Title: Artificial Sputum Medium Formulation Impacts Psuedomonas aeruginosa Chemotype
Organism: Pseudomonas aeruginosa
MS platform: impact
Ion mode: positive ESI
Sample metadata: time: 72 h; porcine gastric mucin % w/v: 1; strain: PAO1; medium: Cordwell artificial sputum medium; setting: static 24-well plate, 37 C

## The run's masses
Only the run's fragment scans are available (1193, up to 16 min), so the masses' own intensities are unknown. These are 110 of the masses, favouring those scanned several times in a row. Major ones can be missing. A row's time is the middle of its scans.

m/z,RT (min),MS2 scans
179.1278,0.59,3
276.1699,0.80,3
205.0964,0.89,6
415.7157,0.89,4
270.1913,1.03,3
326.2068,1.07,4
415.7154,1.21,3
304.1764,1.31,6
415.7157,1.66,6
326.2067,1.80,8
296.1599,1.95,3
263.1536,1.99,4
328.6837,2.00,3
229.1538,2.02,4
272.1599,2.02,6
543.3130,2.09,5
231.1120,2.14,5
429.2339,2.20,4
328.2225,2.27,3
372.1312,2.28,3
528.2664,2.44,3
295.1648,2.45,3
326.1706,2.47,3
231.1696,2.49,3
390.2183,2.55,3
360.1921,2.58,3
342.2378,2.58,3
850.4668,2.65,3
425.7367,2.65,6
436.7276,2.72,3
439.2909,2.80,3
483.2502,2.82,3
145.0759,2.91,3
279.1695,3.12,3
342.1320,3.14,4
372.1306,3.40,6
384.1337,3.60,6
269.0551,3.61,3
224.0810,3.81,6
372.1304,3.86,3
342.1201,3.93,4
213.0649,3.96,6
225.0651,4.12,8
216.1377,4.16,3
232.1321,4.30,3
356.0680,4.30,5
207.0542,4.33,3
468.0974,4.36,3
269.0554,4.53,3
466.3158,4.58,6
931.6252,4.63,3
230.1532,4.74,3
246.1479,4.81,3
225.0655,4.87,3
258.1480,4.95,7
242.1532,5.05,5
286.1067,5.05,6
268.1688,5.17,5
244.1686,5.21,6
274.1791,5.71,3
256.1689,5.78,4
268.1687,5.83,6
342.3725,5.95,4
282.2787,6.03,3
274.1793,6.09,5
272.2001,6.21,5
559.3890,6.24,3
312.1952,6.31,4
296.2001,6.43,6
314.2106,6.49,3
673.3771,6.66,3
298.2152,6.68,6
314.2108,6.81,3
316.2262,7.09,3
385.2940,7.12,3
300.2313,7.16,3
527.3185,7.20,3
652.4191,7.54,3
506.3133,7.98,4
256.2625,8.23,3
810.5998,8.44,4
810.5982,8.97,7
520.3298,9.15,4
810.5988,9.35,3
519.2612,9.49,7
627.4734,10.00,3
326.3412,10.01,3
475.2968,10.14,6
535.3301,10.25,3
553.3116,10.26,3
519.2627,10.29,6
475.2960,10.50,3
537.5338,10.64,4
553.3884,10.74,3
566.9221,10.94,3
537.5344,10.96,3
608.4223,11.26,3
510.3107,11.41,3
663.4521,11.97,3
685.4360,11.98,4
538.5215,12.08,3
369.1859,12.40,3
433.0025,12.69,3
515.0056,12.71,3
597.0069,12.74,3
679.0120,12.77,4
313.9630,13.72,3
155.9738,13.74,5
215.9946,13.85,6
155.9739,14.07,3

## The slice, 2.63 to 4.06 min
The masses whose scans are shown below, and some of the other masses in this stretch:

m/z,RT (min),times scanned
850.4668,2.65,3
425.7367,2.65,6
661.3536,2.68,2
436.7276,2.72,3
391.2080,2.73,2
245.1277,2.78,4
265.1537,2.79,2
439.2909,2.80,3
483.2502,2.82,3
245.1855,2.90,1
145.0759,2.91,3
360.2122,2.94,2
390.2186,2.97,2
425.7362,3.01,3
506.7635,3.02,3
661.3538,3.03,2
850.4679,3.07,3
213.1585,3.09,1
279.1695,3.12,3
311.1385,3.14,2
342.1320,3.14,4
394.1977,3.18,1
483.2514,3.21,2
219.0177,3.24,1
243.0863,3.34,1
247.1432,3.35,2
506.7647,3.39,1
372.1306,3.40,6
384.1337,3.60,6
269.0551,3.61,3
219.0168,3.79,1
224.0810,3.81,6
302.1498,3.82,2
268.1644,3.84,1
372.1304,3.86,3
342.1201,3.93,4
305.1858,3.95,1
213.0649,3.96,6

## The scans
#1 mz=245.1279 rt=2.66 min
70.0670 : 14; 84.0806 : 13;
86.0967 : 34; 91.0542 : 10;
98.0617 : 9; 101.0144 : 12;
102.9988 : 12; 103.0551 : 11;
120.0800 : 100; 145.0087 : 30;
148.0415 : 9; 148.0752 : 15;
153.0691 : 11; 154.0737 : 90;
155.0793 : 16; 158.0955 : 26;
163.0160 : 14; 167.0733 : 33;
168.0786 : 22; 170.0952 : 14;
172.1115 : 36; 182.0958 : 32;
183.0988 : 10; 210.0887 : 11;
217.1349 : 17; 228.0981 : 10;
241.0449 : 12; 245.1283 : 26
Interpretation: The ion is C14H17N2O2+.
Ranked candidates:
- cyclo(L-Phe-D-Pro), O=C1NC(Cc2ccccc2)C(=O)N2CCCC12 as [M+H]+: 0.26
- Prolylyphenylalanine, O=C(O)C(Cc1ccccc1)NC(=O)C1CCCN1 as [M+H-H2O]+: 0.04
- none of these: 0.70

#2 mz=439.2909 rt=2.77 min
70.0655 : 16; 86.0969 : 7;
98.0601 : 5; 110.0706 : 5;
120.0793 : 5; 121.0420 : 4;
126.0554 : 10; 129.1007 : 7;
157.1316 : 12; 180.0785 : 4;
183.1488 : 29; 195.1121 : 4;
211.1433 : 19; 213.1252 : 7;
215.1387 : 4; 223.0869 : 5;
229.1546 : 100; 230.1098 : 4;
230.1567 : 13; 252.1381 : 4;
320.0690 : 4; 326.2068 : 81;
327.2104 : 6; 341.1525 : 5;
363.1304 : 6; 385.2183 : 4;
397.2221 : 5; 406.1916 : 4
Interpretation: Likely formula C22H38N4O5 ([M+H]+, ion C22H39N4O5+).
Ranked candidates for C22H38N4O5 [M+H]+:
- CC(C)CC(N)C(=O)N1CCCC1C(=O)N1CCCC1C(=O)NC(CC(C)C)C(=O)O: 0.12
- CCC(C)C(NC(=O)C1CCCN1C(=O)C1CCCN1C(=O)C(N)CC(C)C)C(=O)O (in silico): 0.07
- CCC(C)C(N)C(=O)N1CCCC1C(=O)N1CCCC1C(=O)NC(C(=O)O)C(C)CC (in silico): 0.04
- none of these: 0.77

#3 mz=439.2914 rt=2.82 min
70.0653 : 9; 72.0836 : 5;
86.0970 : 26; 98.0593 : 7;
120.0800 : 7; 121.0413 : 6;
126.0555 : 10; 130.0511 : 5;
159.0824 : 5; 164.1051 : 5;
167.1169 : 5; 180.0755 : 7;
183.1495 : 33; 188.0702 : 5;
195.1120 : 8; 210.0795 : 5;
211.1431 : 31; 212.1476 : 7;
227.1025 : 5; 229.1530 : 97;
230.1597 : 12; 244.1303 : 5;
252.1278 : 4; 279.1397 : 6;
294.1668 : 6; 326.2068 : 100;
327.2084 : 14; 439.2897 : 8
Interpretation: Likely formula C22H38N4O5 ([M+H]+, ion C22H39N4O5+).
Ranked candidates for C22H38N4O5 [M+H]+:
- CC(C)CC(N)C(=O)N1CCCC1C(=O)N1CCCC1C(=O)NC(CC(C)C)C(=O)O: 0.13
- CCC(C)C(N)C(=O)N1CCCC1C(=O)N1CCCC1C(=O)NC(CC(C)C)C(=O)O (in silico): 0.06
- CCC(C)C(N)C(=O)N1CCCC1C(=O)N1CCCC1C(=O)NC(C(=O)O)C(C)CC (in silico): 0.05
- CCC(C)C(NC(=O)C1CCCN1C(=O)C1CCCN1C(=O)C(N)CC(C)C)C(=O)O (in silico): 0.04
- none of these: 0.72

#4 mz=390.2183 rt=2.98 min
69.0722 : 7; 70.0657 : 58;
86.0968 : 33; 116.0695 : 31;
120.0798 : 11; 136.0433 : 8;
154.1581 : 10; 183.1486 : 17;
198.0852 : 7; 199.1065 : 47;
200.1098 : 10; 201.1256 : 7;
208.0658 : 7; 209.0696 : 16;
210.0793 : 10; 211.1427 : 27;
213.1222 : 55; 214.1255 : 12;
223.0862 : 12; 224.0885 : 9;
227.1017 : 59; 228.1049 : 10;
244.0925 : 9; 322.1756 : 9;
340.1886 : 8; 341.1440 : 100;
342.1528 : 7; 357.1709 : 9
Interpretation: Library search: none. No formula scored well. Low-mass fragments fit 154.1581 C10H20N+, 120.0798 C8H10N+, 116.0695 C5H10NO2+, 86.0968 C5H12N+, 70.0657 C4H8N+.

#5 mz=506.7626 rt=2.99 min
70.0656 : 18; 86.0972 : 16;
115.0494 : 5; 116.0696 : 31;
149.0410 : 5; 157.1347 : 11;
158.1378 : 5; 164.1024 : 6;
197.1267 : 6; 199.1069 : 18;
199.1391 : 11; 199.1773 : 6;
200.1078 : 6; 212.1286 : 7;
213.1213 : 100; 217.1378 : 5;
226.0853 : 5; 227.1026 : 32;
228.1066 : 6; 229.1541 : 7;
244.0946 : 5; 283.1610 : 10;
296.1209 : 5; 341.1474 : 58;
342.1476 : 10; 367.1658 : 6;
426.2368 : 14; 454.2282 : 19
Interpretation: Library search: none. No formula scored well. Low-mass fragments fit 116.0696 C5H10NO2+, 70.0656 C4H8N+.

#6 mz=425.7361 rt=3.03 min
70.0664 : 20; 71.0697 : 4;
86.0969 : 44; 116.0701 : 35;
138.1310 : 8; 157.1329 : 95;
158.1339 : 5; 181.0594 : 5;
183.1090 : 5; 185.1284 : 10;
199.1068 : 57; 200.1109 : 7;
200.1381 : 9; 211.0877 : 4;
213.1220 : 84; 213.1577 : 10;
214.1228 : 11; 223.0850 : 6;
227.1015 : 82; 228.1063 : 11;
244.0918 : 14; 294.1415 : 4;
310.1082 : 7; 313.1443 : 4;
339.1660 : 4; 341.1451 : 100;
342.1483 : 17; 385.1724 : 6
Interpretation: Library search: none. No formula scored well. Low-mass fragments fit 116.0701 C5H10NO2+, 86.0969 C5H12N+.

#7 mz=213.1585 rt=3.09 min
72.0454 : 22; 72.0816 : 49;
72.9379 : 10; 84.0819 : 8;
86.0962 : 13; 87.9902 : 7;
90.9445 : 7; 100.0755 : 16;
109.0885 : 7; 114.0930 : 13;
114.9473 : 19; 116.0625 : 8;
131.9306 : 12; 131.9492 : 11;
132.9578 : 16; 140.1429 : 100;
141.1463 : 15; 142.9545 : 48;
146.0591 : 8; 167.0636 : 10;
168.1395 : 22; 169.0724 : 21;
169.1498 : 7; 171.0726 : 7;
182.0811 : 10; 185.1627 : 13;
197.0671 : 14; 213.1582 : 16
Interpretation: The ion is C11H21N2O2+.

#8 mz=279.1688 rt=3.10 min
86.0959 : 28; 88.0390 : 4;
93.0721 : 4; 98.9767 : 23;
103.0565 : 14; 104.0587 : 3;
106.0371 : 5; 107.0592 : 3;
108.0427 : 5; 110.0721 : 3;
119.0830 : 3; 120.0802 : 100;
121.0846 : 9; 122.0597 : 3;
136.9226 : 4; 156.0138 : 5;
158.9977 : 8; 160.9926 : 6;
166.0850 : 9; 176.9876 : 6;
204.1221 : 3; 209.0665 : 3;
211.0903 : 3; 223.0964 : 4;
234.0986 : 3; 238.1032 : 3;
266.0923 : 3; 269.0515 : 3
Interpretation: Likely formula C15H22N2O3 ([M+H]+, ion C15H23N2O3+).
Ranked candidates for C15H22N2O3 [M+H]+:
- H-Phe-Leu-OH, CC(C)CC(NC(=O)C(N)Cc1ccccc1)C(=O)O: 0.05
- H-Leu-Phe-OH, CC(C)CC(N)C(=O)NC(Cc1ccccc1)C(=O)O: 0.04
- Phenylalanylisoleucine, CCC(C)C(NC(=O)C(N)Cc1ccccc1)C(=O)O: 0.04
- none of these: 0.87

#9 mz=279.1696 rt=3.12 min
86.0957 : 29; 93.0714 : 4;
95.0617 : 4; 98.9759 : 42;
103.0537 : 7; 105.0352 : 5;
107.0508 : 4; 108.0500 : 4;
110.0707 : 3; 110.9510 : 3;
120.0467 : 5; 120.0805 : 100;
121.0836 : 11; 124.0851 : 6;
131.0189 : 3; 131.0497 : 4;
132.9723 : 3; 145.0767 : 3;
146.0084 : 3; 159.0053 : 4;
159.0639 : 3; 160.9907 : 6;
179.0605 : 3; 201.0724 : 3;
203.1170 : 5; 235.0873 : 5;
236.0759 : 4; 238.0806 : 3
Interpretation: Likely formula C15H22N2O3 ([M+H]+, ion C15H23N2O3+).

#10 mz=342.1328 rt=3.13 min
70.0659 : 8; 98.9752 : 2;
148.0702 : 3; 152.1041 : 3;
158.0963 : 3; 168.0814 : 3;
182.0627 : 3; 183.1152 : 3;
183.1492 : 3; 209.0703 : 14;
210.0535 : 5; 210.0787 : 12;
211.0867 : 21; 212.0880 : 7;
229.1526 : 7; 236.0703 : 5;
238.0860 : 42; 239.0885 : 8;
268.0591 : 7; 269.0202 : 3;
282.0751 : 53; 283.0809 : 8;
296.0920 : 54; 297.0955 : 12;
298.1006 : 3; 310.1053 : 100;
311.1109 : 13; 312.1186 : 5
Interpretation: The ion is C19H20NO5+.

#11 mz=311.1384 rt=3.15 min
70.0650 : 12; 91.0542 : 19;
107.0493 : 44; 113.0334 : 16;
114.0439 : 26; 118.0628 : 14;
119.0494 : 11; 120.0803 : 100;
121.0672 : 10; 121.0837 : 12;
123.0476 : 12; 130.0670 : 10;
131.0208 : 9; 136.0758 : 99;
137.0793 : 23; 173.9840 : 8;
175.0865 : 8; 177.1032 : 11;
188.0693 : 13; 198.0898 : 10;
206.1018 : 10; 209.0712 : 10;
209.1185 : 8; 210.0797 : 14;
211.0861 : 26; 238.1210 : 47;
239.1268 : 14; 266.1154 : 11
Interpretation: Best ion formula, uncertain: C18H19N2O3+.
Ranked candidates for C18H18N2O3 [M+H]+:
- cyclo(L-Tyr-Phe), O=C1NC(Cc2ccc(O)cc2)C(=O)NC1Cc1ccccc1: 0.14
- none of these: 0.86

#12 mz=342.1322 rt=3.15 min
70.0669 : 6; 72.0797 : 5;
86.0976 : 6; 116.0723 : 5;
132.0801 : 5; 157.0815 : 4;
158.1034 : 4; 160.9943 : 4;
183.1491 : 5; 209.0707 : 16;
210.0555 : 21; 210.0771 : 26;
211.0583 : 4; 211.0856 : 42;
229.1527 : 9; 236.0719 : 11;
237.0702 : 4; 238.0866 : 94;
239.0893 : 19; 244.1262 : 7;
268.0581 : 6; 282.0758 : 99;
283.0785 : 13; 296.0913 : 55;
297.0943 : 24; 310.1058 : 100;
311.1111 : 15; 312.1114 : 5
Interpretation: The ion is C19H20NO5+.

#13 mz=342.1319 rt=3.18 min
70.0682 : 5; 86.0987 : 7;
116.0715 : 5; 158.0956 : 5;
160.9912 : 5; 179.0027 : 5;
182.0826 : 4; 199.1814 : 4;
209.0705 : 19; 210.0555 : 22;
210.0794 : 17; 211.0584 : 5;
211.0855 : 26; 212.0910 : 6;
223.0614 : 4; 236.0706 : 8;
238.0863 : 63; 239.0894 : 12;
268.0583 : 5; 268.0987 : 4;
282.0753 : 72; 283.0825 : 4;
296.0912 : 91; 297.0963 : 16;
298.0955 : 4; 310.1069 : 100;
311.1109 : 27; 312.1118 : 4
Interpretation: The ion is C19H20NO5+.

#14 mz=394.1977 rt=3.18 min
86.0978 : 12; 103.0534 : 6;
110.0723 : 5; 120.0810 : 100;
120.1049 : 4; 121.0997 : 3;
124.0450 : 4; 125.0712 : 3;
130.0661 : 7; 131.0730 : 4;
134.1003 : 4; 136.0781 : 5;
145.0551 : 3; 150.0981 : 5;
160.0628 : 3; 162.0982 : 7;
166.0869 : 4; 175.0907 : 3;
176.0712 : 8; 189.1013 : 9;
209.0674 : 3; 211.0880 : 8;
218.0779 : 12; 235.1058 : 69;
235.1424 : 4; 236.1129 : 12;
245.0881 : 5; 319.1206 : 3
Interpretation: Likely formula C19H27N3O6 ([M+H]+, ion C19H28N3O6+). A better scan would help confirm this.
Ranked candidates for C19H27N3O6 [M+H]+:
- Asp-Phe-Ile, CCC(C)C(NC(=O)C(Cc1ccccc1)NC(=O)C(N)CC(=O)O)C(=O)O: 0.06
- Asp-Phe-Leu, CC(C)CC(NC(=O)C(Cc1ccccc1)NC(=O)C(N)CC(=O)O)C(=O)O: 0.04
- none of these: 0.90

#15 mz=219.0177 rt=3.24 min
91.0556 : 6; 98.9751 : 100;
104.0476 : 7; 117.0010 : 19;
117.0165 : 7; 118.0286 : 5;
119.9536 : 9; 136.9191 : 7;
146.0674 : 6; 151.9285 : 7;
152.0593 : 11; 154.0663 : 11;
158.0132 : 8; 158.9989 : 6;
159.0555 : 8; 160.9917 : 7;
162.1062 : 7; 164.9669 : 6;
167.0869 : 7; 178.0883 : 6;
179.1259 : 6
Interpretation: Reads as inorganic or metal-containing ion. A better scan would help confirm this.

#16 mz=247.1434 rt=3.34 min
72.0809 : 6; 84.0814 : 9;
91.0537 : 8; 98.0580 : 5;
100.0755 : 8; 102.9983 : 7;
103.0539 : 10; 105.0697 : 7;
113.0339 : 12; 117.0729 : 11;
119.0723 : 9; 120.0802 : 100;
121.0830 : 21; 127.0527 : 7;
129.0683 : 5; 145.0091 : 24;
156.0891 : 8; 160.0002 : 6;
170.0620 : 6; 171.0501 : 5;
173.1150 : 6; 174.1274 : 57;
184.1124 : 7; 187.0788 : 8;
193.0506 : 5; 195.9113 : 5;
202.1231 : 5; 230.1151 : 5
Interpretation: The ion is C14H19N2O2+.

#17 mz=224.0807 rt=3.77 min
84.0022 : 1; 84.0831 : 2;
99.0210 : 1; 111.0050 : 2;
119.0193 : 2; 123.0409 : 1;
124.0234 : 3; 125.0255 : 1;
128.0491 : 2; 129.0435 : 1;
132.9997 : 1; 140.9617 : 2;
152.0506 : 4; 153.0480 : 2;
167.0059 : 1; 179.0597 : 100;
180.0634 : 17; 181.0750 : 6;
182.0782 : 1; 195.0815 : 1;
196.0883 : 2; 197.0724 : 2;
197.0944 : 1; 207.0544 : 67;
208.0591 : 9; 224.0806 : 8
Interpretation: [M+H]+ of C13H9N3O: phenazine-1-carboxamide, NC(=O)c1cccc2nc3ccccc3nc12.
Ranked candidates for C13H9N3O [M+H]+:
- phenazine-1-carboxamide, NC(=O)c1cccc2nc3ccccc3nc12: 0.94
- none of these: 0.06

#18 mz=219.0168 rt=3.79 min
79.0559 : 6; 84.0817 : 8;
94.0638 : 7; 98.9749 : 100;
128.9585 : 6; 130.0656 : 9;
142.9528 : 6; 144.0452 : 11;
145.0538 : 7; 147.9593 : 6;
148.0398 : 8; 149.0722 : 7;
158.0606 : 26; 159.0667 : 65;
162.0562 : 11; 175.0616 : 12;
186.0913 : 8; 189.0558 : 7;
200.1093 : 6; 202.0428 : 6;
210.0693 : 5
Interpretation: Reads as inorganic or metal-containing ion. A better scan would help confirm this.

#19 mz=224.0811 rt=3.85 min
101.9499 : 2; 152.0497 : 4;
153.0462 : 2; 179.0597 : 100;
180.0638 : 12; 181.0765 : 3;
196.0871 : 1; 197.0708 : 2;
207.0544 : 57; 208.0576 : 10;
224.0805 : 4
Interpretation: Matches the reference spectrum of phenazine-1-carboxamide. Formula C13H9N3O, ion [M+H]+, structure n1c2ccccc2nc2cccc(C(N)=O)c12.

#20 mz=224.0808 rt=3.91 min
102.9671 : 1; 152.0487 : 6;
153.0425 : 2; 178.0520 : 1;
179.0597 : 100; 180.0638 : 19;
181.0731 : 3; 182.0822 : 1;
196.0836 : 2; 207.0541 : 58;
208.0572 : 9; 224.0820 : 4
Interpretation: [M+H]+ of C13H9N3O: phenazine-1-carboxamide, NC(=O)c1cccc2nc3ccccc3nc12.
Ranked candidates for C13H9N3O [M+H]+:
- phenazine-1-carboxamide, NC(=O)c1cccc2nc3ccccc3nc12: 0.94
- none of these: 0.06

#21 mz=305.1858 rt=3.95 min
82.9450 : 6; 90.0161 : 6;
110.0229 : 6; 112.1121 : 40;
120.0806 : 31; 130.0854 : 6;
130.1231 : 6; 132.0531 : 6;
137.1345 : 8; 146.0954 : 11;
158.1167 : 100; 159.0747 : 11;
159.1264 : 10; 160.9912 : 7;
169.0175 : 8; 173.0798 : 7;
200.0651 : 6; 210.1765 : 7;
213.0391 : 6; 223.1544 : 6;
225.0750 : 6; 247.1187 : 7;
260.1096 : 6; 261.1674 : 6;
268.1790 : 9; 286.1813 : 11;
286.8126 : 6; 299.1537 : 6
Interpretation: Likely formula C17H24N2O3 ([M+H]+, ion C17H25N2O3+). A better scan would help confirm this.
Ranked candidates for C17H24N2O3 [M+H]+:
- Ethylaminobenzylmethylcarbonyl group, CCCCC(C(=O)O)N1CCNC(Cc2ccccc2)C1=O: 0.23
- none of these: 0.77

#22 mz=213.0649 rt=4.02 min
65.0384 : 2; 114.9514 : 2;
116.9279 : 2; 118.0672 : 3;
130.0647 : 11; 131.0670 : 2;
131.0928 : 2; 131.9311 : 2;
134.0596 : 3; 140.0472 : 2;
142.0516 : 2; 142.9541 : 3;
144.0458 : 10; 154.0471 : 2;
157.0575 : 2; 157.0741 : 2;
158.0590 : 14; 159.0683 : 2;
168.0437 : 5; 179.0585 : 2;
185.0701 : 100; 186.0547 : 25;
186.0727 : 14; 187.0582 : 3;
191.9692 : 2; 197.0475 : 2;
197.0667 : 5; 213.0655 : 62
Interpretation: [M+H]+ of C12H8N2O2. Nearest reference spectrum 2-Amino-3H-phenoxazin-3-one, Nc1cc2nc3ccccc3oc-2cc1=O; the fit is partial, so an isomer is as likely.

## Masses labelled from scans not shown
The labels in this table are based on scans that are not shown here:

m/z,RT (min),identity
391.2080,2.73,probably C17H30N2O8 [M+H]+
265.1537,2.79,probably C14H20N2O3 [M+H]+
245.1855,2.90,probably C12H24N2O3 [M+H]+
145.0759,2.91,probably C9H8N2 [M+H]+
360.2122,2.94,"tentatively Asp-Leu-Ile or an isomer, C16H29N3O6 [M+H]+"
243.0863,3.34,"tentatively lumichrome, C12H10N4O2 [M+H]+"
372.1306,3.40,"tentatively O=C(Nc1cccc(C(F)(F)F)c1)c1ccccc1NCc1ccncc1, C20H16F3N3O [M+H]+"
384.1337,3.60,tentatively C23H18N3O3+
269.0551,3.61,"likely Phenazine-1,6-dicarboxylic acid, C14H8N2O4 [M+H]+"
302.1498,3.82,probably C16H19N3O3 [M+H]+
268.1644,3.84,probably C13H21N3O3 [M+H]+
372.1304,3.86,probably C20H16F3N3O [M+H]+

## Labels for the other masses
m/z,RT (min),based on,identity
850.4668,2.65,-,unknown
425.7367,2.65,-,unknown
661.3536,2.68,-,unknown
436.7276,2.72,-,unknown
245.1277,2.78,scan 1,C14H17N2O2+
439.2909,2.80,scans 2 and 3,probably C22H38N4O5 [M+H]+
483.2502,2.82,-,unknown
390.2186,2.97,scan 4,unknown
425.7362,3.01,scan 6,unknown
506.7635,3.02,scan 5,unknown
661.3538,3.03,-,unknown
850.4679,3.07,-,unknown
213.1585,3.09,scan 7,probably C11H21N2O2+
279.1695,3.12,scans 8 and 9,probably C15H22N2O3 [M+H]+
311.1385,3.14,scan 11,tentatively C18H19N2O3+
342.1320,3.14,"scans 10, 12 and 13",C19H20NO5+
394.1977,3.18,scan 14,probably C19H27N3O6 [M+H]+
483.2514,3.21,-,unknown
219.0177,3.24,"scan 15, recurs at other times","probably an inorganic or metal-containing ion (perhaps background, or a peak's tail)"
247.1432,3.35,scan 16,C14H19N2O2+
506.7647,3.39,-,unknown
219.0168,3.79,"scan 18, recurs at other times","probably an inorganic or metal-containing ion (perhaps background, or a peak's tail)"
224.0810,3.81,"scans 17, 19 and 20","phenazine-1-carboxamide, C13H9N3O [M+H]+"
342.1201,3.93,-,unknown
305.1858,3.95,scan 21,probably C17H24N2O3 [M+H]+
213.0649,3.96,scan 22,"tentatively 2-Amino-3H-phenoxazin-3-one or an isomer, C12H8N2O2 [M+H]+"